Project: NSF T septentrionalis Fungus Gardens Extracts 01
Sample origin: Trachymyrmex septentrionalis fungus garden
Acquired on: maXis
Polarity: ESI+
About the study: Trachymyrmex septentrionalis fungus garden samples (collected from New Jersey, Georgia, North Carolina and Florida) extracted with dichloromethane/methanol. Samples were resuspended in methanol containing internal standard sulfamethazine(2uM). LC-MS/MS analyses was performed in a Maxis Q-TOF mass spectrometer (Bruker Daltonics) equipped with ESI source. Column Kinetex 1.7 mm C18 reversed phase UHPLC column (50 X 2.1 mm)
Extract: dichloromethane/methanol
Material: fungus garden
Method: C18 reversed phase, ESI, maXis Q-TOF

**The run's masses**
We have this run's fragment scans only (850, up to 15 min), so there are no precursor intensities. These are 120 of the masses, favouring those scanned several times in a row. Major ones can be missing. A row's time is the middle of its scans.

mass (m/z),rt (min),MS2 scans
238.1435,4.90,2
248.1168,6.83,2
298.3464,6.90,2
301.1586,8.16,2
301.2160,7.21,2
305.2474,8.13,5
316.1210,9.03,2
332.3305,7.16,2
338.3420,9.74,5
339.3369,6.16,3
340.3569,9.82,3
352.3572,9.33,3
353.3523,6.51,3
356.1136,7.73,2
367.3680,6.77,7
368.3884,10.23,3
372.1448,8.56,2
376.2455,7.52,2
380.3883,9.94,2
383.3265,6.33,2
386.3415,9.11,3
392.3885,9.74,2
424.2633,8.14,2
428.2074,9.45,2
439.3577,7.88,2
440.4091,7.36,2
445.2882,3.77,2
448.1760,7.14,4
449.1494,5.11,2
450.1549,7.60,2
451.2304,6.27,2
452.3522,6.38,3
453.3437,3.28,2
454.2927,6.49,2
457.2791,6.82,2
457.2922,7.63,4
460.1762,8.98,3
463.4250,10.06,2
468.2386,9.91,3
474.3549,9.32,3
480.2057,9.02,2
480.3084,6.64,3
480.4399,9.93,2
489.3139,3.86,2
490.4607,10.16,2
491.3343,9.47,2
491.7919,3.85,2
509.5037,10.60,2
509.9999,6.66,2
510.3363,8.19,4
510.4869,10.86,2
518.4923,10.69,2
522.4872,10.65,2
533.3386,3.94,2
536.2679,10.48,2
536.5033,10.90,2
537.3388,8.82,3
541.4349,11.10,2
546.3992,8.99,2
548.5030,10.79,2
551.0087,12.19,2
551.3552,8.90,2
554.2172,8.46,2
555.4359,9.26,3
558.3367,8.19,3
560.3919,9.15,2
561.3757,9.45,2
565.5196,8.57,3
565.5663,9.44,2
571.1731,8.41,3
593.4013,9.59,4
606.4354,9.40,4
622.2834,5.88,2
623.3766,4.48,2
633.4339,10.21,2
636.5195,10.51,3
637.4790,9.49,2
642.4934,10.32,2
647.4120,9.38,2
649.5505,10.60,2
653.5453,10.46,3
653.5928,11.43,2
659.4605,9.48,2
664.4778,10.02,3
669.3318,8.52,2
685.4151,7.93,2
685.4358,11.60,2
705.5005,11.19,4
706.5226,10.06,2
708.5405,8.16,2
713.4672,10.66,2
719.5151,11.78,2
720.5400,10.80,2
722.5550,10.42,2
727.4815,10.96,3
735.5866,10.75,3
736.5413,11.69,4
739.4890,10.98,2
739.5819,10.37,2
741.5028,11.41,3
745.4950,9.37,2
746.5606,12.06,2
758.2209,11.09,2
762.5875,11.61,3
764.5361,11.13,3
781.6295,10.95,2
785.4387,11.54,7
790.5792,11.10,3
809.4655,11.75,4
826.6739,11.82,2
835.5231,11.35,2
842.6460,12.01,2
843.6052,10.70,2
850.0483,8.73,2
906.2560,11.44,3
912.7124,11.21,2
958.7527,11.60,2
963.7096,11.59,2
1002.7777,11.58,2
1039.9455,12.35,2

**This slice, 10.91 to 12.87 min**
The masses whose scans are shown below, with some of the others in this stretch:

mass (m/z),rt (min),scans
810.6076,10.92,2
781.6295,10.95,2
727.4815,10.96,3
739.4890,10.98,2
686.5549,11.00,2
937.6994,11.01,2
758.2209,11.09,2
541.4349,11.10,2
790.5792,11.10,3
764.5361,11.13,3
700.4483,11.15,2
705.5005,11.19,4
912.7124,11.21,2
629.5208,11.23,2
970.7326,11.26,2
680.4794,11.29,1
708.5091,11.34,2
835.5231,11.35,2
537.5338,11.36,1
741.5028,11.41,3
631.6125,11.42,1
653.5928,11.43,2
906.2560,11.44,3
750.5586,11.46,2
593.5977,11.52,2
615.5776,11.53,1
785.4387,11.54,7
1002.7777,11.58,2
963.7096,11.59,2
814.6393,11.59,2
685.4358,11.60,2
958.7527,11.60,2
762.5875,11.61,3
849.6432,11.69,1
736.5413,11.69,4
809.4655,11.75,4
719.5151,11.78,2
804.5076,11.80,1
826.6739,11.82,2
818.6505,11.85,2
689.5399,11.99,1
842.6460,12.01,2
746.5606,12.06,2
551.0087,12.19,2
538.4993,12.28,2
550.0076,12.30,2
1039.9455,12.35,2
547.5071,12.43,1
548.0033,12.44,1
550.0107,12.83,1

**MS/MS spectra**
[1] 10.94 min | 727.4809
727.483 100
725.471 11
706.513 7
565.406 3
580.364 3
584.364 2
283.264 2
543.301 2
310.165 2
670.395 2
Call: Best ion formula, uncertain: C45H69NaO4P+. This ion alone may not settle the call.

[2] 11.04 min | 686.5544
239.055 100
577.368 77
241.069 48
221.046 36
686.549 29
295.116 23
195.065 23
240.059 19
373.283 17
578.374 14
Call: Best ion formula, uncertain: C39H76NO8+. This scan alone may not settle the call.
Fragment ions: m/z 686.549 C39H76NO8+ (precursor) | m/z 241.069 C11H13O6+ | m/z 239.055 C11H11O6+ | m/z 195.065 C10H11O4+

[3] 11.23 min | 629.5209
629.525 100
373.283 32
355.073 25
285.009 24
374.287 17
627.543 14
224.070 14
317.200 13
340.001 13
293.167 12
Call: Best ion formula, uncertain: C37H70N2NaO4+. This ion alone may not settle the call.

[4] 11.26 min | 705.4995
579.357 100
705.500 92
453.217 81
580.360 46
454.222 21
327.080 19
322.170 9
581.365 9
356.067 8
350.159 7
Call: Best ion formula, uncertain: C45H70O4P+.
Possible structures for C45H69O4P [M+H]+ (probability): tris(4-nonylphenyl) phosphate, CCCCCCCCCc1ccc(OP(=O)(Oc2ccc(CCCCCCCCC)cc2)Oc2ccc(CCCCCCCCC)cc2)cc1, p=9% | tris(2-nonylphenyl) phosphate, CCCCCCCCCc1ccccc1OP(=O)(Oc1ccccc1CCCCCCCCC)Oc1ccccc1CCCCCCCCC, p=8% | tris[2-(7-methyloctyl)phenyl] phosphate, CC(C)CCCCCCc1ccccc1OP(=O)(Oc1ccccc1CCCCCCC(C)C)Oc1ccccc1CCCCCCC(C)C, p=4% | other, p=79%
Fragment ions: m/z 705.500 C45H70O4P+ (precursor) | m/z 579.357 C36H52O4P+ | m/z 453.217 C27H34O4P+

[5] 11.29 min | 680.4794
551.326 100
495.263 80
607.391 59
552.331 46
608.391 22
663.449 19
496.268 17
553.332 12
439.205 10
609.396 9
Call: [M+NH4]+ of C42H63O4P, probably Tris(2,4-di-tert-butylphenyl)phosphate, CC(C)(C)c1ccc(OP(=O)(Oc2ccc(C(C)(C)C)cc2C(C)(C)C)Oc2ccc(C(C)(C)C)cc2C(C)(C)C)c(C(C)(C)C)c1. Class: Organic phosphoric acids and derivatives.
Possible structures for C42H63O4P [M+NH4]+ (probability): Tris(2,4-di-tert-butylphenyl)phosphate, CC(C)(C)c1ccc(OP(=O)(Oc2ccc(C(C)(C)C)cc2C(C)(C)C)Oc2ccc(C(C)(C)C)cc2C(C)(C)C)c(C(C)(C)C)c1, p=79% | other, p=21%
Fragment ions: m/z 607.391 C38H56O4P+ loss of C4H11N | m/z 551.326 C34H48O4P+ | m/z 495.263 C30H40O4P+ | m/z 439.205 C26H32O4P+

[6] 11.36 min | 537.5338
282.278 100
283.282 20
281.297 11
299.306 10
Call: Ion C34H69N2O2+, likely [M+H]+ of C34H68N2O2; structure open. This scan alone may not settle the call.
Possible structures for C34H68N2O2 [M+H]+ (probability): N-[2-(hexadecanoylamino)ethyl]hexadecanamide, CCCCCCCCCCCCCCCC(=O)NCCNC(=O)CCCCCCCCCCCCCCC, p=45% | other, p=55%
Fragment ions: m/z 299.306 C18H39N2O+ | m/z 282.278 C18H36NO+

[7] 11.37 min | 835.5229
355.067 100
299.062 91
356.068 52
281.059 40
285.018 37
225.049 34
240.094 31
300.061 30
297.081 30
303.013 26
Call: Likely siloxane background ion. This scan alone may not settle the call.

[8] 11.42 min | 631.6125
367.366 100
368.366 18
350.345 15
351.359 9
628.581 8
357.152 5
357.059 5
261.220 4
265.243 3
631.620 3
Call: Best ion formula, uncertain: C41H79N2O2+. This scan alone may not settle the call.

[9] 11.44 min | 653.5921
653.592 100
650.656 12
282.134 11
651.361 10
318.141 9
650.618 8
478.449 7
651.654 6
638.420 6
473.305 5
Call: Best ion formula, uncertain: C41H78N2NaO2+. This ion alone may not settle the call.

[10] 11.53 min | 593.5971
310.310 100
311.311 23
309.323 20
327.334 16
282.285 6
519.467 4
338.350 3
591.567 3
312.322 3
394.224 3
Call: Ion C38H77N2O2+, likely [M+H]+ of C38H76N2O2; structure open. This scan alone may not settle the call.
Possible structures for C38H76N2O2 [M+H]+ (probability): CCCCCCCCCCCCCCCCCC(=O)NCCNC(=O)CCCCCCCCCCCCCCCCC, p=41% | CC(C)CCCCCCCCCCCCCCC(=O)NCCNC(=O)CCCCCCCCCCCCCCC(C)C, p=7% | other, p=52%
Fragment ions: m/z 310.310 C20H40NO+

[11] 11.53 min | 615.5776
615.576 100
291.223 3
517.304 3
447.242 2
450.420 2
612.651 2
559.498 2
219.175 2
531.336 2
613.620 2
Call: Elutes with scan 10, and together they fit one molecule, C38H76N2O2, as [M+H]+ there and [M+Na]+ here. That would make the ion C38H76N2NaO2+.

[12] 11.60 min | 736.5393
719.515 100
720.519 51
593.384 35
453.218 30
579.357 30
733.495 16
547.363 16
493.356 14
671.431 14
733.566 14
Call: Mass differences fit NH3 to 719.515. Ranked ion formulas (unconfirmed): C48H70N3O3+, score 0.68. Assuming C48H70N3O3+: peaks explained: 719.515 C48H67N2O3+, 579.357 C38H47N2O3+, 493.356 C35H45N2+, 453.218 C29H29N2O3+. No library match.

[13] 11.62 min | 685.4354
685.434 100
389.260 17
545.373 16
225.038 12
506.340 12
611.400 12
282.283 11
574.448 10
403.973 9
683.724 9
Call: Best ion formula, uncertain: C42H63NaO4P+. This ion alone may not settle the call.

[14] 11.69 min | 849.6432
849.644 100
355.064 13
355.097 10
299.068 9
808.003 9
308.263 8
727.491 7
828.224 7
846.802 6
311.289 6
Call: Best ion formula, uncertain: C48H90NaO10+. This ion alone may not settle the call.

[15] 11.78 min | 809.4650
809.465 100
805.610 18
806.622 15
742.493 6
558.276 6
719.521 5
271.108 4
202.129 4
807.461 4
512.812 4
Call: Best ion formula, uncertain: C41H70NaO14+. This scan alone may not settle the call.

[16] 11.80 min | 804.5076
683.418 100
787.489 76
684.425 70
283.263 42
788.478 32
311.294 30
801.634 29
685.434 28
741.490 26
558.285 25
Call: Best ion formula, uncertain: C41H74NO14+. This ion alone may not settle the call.
Fragment ions: m/z 788.478 C40H70NO14+ loss of CH4 | m/z 685.434 C33H65O14+ | m/z 684.425 C40H60O9+• | m/z 683.418 C33H63O14+ | m/z 311.294 C20H39O2+ | m/z 283.263 C18H35O2+

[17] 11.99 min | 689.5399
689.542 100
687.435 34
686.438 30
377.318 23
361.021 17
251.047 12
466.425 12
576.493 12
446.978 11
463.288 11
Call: Best ion formula, uncertain: C39H74N2NaO6+. This ion alone may not settle the call.

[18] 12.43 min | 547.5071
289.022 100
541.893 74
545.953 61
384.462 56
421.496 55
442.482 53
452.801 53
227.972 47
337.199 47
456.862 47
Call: Likely inorganic or metal-containing ion.

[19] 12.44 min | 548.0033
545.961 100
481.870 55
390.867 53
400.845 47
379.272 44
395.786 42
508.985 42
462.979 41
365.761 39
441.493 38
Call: Likely inorganic or metal-containing ion.

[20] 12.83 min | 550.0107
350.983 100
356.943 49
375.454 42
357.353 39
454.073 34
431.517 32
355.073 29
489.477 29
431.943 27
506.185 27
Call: Likely inorganic or metal-containing ion.

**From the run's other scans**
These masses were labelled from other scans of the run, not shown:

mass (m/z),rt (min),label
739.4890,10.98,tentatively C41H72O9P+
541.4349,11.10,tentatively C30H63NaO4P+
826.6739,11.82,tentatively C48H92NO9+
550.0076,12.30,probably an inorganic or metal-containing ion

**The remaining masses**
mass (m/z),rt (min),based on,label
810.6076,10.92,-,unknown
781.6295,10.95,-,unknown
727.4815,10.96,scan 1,tentatively C45H69NaO4P+
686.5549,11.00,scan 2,tentatively C39H76NO8+
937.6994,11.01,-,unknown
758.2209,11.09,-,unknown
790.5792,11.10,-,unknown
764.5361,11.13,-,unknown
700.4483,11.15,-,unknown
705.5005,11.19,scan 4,tentatively C45H70O4P+
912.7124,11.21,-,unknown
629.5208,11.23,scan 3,tentatively C37H70N2NaO4+
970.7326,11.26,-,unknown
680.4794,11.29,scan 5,"likely Tris(2,4-di-tert-butylphenyl)phosphate, C42H63O4P [M+NH4]+, usually a lab contaminant"
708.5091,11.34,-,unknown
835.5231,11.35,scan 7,probably a siloxane background ion
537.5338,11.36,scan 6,probably C34H68N2O2 [M+H]+
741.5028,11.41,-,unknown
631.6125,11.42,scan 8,tentatively C41H79N2O2+
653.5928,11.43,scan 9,tentatively C41H78N2NaO2+
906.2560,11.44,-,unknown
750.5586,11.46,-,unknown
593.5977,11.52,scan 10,probably C38H76N2O2 [M+H]+
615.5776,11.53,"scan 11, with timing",probably [M+Na]+ of the molecule that gives 593.5977 (C38H76N2O2)
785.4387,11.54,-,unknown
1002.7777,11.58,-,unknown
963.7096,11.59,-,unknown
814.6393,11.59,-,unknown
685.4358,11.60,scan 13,tentatively C42H63NaO4P+
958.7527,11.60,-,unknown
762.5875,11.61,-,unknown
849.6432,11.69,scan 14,tentatively C48H90NaO10+
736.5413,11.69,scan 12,unknown
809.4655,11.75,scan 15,tentatively C41H70NaO14+
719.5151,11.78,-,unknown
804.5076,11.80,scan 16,tentatively C41H74NO14+
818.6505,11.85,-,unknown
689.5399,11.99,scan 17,tentatively C39H74N2NaO6+
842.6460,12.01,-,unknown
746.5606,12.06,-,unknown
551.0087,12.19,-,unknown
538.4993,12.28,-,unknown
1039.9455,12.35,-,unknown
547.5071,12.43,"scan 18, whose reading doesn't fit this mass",unknown
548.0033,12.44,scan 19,probably an inorganic or metal-containing ion
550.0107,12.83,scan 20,probably an inorganic or metal-containing ion

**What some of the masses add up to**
- At 11.52 min, 2 masses probably come from one molecule, C38H76N2O2: 593.5977 [M+H]+ and 615.5776 [M+Na]+.